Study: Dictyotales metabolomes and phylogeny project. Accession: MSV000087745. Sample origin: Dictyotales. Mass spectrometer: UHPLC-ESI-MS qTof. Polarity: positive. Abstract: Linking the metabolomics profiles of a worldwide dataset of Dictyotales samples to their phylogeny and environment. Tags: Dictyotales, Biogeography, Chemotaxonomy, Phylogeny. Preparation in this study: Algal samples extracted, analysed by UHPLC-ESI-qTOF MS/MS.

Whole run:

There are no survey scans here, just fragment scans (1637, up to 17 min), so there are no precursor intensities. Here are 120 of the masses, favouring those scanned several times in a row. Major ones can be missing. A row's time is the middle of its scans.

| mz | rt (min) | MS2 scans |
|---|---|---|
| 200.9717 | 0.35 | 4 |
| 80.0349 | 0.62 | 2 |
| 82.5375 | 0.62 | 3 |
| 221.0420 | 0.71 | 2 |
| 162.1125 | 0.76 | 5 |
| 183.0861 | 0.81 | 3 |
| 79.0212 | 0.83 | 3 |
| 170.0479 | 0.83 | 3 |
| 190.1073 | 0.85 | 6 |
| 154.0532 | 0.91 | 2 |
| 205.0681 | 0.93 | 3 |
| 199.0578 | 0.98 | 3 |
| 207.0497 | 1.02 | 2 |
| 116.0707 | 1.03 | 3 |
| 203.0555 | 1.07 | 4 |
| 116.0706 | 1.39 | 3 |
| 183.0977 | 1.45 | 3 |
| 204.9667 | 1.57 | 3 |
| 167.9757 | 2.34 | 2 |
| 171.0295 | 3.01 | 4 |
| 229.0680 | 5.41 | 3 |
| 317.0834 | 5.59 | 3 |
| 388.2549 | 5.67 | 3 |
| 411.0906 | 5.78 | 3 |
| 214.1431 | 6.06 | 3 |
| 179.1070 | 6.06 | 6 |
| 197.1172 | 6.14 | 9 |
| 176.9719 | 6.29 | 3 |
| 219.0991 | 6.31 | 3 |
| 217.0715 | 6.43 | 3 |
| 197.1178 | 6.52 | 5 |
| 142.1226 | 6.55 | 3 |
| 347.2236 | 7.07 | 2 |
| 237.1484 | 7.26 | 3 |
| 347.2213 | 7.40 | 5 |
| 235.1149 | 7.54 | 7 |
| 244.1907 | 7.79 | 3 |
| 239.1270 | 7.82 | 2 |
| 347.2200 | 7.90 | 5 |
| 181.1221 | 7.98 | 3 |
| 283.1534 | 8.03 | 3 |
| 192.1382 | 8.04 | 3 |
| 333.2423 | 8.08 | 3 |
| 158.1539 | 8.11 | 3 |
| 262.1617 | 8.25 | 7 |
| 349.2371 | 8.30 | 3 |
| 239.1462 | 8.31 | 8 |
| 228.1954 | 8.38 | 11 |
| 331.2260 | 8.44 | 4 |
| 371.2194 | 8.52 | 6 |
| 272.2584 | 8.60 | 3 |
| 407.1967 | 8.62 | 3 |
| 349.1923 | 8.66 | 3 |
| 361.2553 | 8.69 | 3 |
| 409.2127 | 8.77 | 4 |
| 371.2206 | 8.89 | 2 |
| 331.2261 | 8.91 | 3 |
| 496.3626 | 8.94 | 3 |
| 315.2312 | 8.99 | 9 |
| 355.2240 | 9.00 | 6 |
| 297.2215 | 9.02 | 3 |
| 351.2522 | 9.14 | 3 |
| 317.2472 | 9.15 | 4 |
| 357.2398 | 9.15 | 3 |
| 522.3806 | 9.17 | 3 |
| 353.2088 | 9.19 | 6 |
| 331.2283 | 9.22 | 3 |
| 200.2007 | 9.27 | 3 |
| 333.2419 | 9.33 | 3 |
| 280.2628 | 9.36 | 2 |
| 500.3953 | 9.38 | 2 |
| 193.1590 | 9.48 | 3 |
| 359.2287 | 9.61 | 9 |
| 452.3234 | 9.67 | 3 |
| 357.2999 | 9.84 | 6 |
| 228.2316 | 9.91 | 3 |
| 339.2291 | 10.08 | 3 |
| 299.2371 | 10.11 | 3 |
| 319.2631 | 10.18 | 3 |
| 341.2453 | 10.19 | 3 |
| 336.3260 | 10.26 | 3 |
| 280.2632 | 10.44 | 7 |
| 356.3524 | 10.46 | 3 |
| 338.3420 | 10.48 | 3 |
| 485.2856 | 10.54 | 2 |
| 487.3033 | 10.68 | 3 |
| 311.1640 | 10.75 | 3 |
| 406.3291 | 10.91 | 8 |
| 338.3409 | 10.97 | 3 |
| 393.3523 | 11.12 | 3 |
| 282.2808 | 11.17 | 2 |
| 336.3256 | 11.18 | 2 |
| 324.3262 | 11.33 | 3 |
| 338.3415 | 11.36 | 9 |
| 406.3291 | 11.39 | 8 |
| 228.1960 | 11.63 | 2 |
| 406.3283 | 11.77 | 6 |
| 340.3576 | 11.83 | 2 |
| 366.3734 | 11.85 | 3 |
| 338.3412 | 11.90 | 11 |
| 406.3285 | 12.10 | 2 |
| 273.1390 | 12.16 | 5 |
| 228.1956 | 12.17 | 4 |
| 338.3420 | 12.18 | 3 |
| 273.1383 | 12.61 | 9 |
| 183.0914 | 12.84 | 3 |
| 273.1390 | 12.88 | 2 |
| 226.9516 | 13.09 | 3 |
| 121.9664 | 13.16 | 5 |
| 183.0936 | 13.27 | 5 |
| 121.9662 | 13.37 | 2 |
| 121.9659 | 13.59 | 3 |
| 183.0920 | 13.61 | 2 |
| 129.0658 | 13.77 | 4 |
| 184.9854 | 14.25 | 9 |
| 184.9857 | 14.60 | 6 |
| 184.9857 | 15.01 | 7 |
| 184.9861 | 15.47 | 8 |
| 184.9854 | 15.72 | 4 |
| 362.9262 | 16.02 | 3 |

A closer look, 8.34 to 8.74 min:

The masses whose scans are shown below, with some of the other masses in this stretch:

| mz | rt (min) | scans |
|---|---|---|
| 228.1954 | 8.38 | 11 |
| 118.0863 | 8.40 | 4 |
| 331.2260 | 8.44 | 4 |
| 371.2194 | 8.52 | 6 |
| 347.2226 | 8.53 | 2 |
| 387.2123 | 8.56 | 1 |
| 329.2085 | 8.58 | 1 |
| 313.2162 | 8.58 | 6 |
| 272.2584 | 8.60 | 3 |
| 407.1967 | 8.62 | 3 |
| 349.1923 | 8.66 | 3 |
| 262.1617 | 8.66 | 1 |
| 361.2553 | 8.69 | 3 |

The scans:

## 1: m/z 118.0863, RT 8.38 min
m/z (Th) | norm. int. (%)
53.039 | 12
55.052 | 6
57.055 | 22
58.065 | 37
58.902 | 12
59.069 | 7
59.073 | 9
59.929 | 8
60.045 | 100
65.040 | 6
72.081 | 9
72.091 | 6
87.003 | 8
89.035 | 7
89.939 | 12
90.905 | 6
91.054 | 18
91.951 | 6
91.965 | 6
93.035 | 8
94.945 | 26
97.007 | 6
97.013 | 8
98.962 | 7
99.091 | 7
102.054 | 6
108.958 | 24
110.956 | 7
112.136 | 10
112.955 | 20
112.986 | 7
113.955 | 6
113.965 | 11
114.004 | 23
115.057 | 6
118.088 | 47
Composition C5H12NO2+; not identified further.

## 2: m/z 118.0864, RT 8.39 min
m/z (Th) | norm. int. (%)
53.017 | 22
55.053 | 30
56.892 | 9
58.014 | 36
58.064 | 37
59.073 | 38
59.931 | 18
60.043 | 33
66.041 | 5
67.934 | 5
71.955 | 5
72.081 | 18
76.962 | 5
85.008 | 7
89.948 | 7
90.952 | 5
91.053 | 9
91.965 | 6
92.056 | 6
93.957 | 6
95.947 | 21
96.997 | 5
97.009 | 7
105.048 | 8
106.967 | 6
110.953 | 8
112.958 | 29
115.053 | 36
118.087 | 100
Composition C5H12NO2+; not identified further.

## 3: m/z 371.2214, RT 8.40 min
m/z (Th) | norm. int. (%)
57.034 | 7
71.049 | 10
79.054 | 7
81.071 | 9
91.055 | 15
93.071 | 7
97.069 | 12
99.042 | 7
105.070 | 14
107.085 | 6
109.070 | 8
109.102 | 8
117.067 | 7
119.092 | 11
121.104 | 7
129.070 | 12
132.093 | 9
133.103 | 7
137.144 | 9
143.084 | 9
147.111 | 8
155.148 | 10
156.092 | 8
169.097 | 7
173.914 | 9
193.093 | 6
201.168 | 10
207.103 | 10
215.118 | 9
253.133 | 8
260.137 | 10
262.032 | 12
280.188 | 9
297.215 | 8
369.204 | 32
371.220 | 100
Best ion formula, uncertain: C23H31O4+.

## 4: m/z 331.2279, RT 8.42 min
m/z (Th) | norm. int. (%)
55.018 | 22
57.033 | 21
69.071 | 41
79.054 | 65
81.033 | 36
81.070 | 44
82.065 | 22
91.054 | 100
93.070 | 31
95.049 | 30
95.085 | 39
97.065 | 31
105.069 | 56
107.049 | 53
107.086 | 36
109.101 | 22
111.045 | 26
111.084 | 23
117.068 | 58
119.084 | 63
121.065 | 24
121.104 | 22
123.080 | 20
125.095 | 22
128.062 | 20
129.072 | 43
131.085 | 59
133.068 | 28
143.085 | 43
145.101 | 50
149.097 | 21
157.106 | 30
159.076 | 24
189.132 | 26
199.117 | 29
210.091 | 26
Best ion formula, uncertain: C21H31O3+.
Annotated peaks:
149.097 = C10H13O+
145.101 = C11H13+
143.085 = C11H11+
131.085 = C10H11+
128.062 = C10H8+•
123.080 = C8H11O+
121.065 = C8H9O+
109.101 = C8H13+
107.086 = C8H11+
107.049 = C7H7O+
105.069 = C8H9+
97.065 = C6H9O+
95.085 = C7H11+
95.049 = C6H7O+
93.070 = C7H9+
91.054 = C7H7+
81.070 = C6H9+
81.033 = C5H5O+
79.054 = C6H7+
69.071 = C5H9+
57.033 = C3H5O+
55.018 = C3H3O+

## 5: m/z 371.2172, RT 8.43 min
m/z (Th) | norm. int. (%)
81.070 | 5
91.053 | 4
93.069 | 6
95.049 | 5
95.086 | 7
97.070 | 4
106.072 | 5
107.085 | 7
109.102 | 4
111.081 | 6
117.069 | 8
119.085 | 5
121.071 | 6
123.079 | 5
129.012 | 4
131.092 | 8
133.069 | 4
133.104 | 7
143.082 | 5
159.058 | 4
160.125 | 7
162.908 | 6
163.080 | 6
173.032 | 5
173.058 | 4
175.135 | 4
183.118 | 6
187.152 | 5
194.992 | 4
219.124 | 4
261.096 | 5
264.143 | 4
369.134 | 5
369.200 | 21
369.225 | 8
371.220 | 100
By mass alone: 117.069 C9H9+, 111.081 C7H11O+, 107.085 C8H11+, 95.086 C7H11+, 93.069 C7H9+, 81.070 C6H9+. No formula scored well. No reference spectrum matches.

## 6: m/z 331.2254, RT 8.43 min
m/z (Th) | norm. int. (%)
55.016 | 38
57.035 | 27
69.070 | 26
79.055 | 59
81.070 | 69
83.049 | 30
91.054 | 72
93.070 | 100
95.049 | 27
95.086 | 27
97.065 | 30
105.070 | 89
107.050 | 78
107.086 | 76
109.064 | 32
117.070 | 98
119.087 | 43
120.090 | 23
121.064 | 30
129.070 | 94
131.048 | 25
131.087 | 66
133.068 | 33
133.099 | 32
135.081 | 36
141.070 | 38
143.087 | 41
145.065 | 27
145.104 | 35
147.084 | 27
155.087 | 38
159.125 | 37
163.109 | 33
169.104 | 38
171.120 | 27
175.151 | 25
Composition C21H31O3+; not identified further.
Annotated peaks:
145.065 = C10H9O+
141.070 = C11H9+
135.081 = C9H11O+
131.048 = C9H7O+
129.070 = C10H9+
117.070 = C9H9+
109.064 = C7H9O+
107.086 = C8H11+
107.050 = C7H7O+
105.070 = C8H9+
97.065 = C6H9O+
95.086 = C7H11+
95.049 = C6H7O+
93.070 = C7H9+
91.054 = C7H7+
83.049 = C5H7O+
81.070 = C6H9+
79.055 = C6H7+
69.070 = C5H9+

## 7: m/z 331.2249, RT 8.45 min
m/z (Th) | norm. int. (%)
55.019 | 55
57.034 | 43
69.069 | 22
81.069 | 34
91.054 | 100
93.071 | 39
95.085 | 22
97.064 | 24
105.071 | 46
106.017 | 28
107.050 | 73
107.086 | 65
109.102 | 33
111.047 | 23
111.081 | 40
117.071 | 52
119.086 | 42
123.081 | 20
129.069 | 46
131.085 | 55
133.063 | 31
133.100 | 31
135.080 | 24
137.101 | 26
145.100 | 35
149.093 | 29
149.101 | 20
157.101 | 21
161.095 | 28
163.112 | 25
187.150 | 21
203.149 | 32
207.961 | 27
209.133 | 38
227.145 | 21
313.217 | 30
Best ion formula, uncertain: C21H31O3+.
Annotated peaks:
313.217 = C21H29O2+
163.112 = C11H15O+
157.101 = C12H13+
135.080 = C9H11O+
133.100 = C10H13+
131.085 = C10H11+
119.086 = C9H11+
111.081 = C7H11O+
107.086 = C8H11+
107.050 = C7H7O+
105.071 = C8H9+
97.064 = C6H9O+
95.085 = C7H11+
93.071 = C7H9+
91.054 = C7H7+
81.069 = C6H9+
69.069 = C5H9+
57.034 = C3H5O+

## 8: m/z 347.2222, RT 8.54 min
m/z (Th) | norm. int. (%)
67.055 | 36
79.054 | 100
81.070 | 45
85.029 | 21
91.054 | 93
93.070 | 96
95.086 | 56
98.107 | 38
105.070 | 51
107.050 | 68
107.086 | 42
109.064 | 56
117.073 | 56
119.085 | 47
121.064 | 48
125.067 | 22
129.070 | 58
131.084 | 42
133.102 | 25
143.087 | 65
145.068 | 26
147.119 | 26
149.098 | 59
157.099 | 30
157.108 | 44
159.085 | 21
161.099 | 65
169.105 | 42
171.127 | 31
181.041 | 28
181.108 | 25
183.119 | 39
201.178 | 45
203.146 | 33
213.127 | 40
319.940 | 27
Ion C21H31O4+, likely [M+H]+ of C21H30O4; structure open.
Annotated peaks:
213.127 = C15H17O+
133.102 = C10H13+
129.070 = C10H9+
121.064 = C8H9O+
119.085 = C9H11+
109.064 = C7H9O+
107.086 = C8H11+
107.050 = C7H7O+
105.070 = C8H9+
95.086 = C7H11+
93.070 = C7H9+
91.054 = C7H7+
85.029 = C4H5O2+
81.070 = C6H9+
79.054 = C6H7+
67.055 = C5H7+

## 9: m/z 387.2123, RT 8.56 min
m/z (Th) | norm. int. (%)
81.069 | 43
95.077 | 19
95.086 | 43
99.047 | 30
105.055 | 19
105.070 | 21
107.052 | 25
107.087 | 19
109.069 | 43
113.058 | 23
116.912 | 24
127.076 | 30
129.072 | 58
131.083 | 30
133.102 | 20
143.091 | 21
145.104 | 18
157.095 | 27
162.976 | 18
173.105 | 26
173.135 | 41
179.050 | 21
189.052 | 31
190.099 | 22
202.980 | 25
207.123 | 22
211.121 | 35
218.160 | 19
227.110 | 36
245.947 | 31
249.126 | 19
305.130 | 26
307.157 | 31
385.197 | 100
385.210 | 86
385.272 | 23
By mass alone: 127.076 C7H11O2+, 105.070 C8H9+, 105.055 C4H9O3+, 95.086 C7H11+, 81.069 C6H9+. No formula scored well. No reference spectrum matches.

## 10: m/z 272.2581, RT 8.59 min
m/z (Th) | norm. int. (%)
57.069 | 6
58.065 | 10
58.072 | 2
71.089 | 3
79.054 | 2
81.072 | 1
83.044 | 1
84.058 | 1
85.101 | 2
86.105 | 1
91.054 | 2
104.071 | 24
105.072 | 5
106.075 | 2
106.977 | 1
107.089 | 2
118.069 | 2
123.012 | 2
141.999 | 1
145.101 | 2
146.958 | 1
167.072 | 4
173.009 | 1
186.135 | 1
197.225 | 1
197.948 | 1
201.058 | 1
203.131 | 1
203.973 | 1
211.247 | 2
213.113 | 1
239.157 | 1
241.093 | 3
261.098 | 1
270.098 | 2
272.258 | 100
Ion C16H34NO2+, likely [M+H]+ of C16H33NO2; structure open. Class: Carboxylic acids and derivatives.
Annotated peaks:
272.258 = C16H34NO2+ precursor
104.071 = C4H10NO2+
91.054 = C7H7+
85.101 = C6H13+
79.054 = C6H7+
58.065 = C3H8N+
57.069 = C4H9+
Chance of each structure:
2-(Dodecyldimethylammonio)acetate, CCCCCCCCCCCC[N+](C)(C)CC(=O)[O-] as [M+H]+: 0.32
Dodecyl methacrylate, C=C(C)C(=O)OCCCCCCCCCCCC as [M+NH4]+: 0.06
none of these: 0.62

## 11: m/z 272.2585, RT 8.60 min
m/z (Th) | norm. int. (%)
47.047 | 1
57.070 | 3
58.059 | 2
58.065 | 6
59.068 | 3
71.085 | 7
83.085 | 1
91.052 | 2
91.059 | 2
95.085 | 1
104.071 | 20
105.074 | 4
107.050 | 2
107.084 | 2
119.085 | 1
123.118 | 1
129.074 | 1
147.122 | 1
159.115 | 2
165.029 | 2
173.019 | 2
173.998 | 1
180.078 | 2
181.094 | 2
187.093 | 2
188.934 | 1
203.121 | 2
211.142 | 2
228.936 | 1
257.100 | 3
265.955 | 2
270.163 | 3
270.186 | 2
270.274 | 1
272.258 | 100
Ion C16H34NO2+, likely [M+H]+ of C16H33NO2; structure open.
Annotated peaks:
272.258 = C16H34NO2+ precursor
123.118 = C9H15+
119.085 = C9H11+
104.071 = C4H10NO2+
95.085 = C7H11+
83.085 = C6H11+
71.085 = C5H11+
58.065 = C3H8N+
57.070 = C4H9+
Chance of each structure:
2-(Dodecyldimethylammonio)acetate, CCCCCCCCCCCC[N+](C)(C)CC(=O)[O-] as [M+H]+: 0.49
Dodecyl methacrylate, C=C(C)C(=O)OCCCCCCCCCCCC as [M+NH4]+: 0.03
none of these: 0.48

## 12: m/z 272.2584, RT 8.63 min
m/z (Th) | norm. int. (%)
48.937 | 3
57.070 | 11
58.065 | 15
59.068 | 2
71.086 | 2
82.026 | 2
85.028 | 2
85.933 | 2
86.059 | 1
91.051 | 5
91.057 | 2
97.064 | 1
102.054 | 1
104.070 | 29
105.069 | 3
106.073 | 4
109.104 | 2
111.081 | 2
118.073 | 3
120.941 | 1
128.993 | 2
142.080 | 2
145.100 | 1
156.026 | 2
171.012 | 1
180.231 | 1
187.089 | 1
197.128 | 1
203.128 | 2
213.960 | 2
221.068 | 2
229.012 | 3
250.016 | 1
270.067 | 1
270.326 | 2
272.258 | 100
Composition C16H34NO2+; not identified further. Class: Carboxylic acids and derivatives.
Annotated peaks:
272.258 = C16H34NO2+ precursor
111.081 = C7H11O+
105.069 = C8H9+
104.070 = C4H10NO2+
102.054 = C4H8NO2+
97.064 = C6H9O+
85.028 = C4H5O2+
71.086 = C5H11+
58.065 = C3H8N+
57.070 = C4H9+
Chance of each structure:
2-(Dodecyldimethylammonio)acetate, CCCCCCCCCCCC[N+](C)(C)CC(=O)[O-] as [M+H]+: 0.32
Dodecyl methacrylate, C=C(C)C(=O)OCCCCCCCCCCCC as [M+NH4]+: 0.05
dodecyl 2-(dimethylamino)acetate, CCCCCCCCCCCCOC(=O)CN(C)C as [M+H]+: 0.04
none of these: 0.59

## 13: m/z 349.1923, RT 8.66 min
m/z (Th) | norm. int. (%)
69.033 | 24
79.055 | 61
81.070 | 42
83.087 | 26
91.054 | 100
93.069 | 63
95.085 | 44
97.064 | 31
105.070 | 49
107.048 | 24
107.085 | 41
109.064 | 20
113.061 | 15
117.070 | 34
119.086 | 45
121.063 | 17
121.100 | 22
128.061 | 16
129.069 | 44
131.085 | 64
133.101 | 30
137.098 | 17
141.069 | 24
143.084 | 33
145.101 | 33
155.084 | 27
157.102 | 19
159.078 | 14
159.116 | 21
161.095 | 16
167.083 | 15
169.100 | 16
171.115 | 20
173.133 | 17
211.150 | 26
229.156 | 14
By mass alone: 173.133 C13H17+, 159.116 C12H15+, 145.101 C11H13+, 141.069 C11H9+, 133.101 C10H13+, 131.085 C10H11+, 129.069 C10H9+, 121.100 C9H13+, 119.086 C9H11+, 117.070 C9H9+, 107.085 C8H11+, 105.070 C8H9+, 95.085 C7H11+, 93.069 C7H9+, 91.054 C7H7+, 81.070 C6H9+, 79.055 C6H7+. No formula scored well. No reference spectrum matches.

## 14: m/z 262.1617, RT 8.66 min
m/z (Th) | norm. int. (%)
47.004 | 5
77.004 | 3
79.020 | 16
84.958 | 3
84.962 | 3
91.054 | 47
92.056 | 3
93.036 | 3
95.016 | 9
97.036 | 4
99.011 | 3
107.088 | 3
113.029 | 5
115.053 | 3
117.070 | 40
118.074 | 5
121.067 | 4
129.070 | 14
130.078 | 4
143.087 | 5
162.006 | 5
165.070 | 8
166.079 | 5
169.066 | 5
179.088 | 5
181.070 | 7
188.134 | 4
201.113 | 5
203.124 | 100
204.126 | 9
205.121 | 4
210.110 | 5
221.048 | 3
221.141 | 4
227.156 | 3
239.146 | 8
By mass alone: 129.070 C10H9+, 117.070 C9H9+, 91.054 C7H7+. No formula scored well. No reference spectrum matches.

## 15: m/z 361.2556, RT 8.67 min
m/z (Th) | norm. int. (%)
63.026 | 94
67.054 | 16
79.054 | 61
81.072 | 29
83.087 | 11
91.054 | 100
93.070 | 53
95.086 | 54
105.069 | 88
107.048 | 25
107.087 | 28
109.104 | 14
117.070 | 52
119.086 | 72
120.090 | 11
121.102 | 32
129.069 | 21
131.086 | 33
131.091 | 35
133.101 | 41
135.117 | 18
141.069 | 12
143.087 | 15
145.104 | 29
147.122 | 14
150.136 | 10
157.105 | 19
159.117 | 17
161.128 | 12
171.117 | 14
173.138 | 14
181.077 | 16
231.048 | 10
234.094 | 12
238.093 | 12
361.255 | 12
Best ion formula, uncertain: C23H37OS+.
Annotated peaks:
361.255 = C23H37OS+ precursor
171.117 = C13H15+
159.117 = C12H15+
157.105 = C9H17S+
145.104 = C8H17S+
141.069 = C11H9+
135.117 = C10H15+
133.101 = C10H13+
131.086 = C10H11+
129.069 = C10H9+
121.102 = C9H13+
119.086 = C9H11+
117.070 = C9H9+
105.069 = C8H9+
95.086 = C7H11+
93.070 = C7H9+
91.054 = C7H7+
79.054 = C6H7+
67.054 = C5H7+
63.026 = C2H7S+

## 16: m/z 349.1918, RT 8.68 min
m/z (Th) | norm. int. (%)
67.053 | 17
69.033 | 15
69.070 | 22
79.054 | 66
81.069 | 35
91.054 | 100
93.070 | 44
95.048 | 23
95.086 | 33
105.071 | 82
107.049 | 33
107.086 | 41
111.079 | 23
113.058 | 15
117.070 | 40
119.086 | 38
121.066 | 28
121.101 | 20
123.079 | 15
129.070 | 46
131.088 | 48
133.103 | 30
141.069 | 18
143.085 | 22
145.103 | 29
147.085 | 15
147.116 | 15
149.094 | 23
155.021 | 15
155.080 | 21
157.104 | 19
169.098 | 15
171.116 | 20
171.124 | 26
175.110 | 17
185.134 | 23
By mass alone: 171.116 C13H15+, 147.116 C11H15+, 143.085 C11H11+, 141.069 C11H9+, 129.070 C10H9+, 121.101 C9H13+, 119.086 C9H11+, 117.070 C9H9+, 107.086 C8H11+, 107.049 C7H7O+, 95.086 C7H11+, 93.070 C7H9+, 91.054 C7H7+, 81.069 C6H9+, 79.054 C6H7+, 69.070 C5H9+. No formula scored well. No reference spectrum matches.

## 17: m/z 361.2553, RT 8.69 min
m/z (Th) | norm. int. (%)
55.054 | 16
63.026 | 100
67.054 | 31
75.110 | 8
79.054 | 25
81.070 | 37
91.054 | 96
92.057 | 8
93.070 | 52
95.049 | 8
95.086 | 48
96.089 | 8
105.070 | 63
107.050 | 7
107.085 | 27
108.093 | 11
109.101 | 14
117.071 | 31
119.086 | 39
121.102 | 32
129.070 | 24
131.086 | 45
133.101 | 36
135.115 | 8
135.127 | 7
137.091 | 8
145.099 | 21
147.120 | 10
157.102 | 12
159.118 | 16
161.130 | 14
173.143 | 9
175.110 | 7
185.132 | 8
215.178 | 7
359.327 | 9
Best ion formula, uncertain: C23H37OS+.
Annotated peaks:
185.132 = C14H17+
157.102 = C12H13+
147.120 = C8H19S+
133.101 = C10H13+
131.086 = C10H11+
129.070 = C10H9+
121.102 = C9H13+
119.086 = C9H11+
117.071 = C9H9+
109.101 = C8H13+
107.085 = C8H11+
107.050 = C7H7O+
105.070 = C8H9+
95.086 = C7H11+
95.049 = C6H7O+
93.070 = C7H9+
91.054 = C7H7+
81.070 = C6H9+
79.054 = C6H7+
67.054 = C5H7+
63.026 = C2H7S+
55.054 = C4H7+

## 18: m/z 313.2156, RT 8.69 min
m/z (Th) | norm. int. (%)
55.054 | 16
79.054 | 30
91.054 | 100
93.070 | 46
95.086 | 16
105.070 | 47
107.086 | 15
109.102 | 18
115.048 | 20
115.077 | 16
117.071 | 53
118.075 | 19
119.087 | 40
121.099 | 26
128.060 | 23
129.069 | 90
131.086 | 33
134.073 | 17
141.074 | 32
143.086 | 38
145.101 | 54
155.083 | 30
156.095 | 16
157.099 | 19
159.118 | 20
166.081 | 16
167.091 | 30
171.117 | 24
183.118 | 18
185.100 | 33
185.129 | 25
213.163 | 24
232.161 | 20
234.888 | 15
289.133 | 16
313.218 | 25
Composition C21H29O2+; not identified further.
Annotated peaks:
313.218 = C21H29O2+ precursor
213.163 = C16H21+
171.117 = C13H15+
145.101 = C11H13+
143.086 = C11H11+
134.073 = C9H10O+•
131.086 = C10H11+
129.069 = C10H9+
117.071 = C9H9+
107.086 = C8H11+
105.070 = C8H9+
95.086 = C7H11+
93.070 = C7H9+
91.054 = C7H7+
79.054 = C6H7+
55.054 = C4H7+
Chance of each structure for C21H28O2 [M+H]+:
C#CC1(O)CCC2C3C(C)CC4=CC(=O)CCC4C3CCC21C: 0.04
C#CC1C2=CCC3C4CCC(=O)C4(C)CCC3C2(C)CCC1O: 0.04
C#CC1OC12CCC1C3CC=C4CC(O)CCC4(C)C3CCC12: 0.03
none of these: 0.89

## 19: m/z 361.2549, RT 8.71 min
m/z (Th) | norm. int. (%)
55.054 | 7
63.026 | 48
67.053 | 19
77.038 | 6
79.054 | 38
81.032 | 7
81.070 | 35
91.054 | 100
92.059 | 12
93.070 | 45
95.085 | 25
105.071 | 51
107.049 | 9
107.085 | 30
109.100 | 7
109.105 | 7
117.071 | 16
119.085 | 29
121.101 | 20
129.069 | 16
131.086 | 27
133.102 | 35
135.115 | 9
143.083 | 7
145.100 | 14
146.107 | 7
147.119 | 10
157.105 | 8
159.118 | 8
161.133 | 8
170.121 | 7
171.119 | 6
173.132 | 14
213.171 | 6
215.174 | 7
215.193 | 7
Best ion formula, uncertain: C23H37OS+.
Annotated peaks:
173.132 = C13H17+
161.133 = C12H17+
159.118 = C12H15+
157.105 = C9H17S+
147.119 = C8H19S+
133.102 = C10H13+
131.086 = C10H11+
121.101 = C9H13+
119.085 = C9H11+
117.071 = C9H9+
109.100 = C8H13+
107.085 = C8H11+
107.049 = C7H7O+
105.071 = C8H9+
95.085 = C7H11+
93.070 = C7H9+
91.054 = C7H7+
81.070 = C6H9+
79.054 = C6H7+
77.038 = C6H5+
67.053 = C5H7+
63.026 = C2H7S+
55.054 = C4H7+

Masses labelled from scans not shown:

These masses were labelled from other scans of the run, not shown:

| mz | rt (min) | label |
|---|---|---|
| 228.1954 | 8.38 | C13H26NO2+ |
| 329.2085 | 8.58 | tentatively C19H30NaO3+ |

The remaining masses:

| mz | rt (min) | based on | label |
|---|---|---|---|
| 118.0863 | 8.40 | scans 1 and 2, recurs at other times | probably C5H12NO2+ (perhaps background, or a peak's tail) |
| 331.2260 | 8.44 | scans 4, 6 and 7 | tentatively C21H31O3+ |
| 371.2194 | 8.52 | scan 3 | tentatively C23H31O4+ |
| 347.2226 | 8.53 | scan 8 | probably C21H30O4 [M+H]+ |
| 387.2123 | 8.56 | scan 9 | unknown |
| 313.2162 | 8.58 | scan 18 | C21H29O2+ |
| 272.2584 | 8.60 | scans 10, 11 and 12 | probably C16H33NO2 [M+H]+ |
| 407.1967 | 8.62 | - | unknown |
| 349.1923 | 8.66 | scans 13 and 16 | unknown |
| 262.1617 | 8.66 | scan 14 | unknown |
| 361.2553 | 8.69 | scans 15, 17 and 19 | tentatively C23H37OS+ |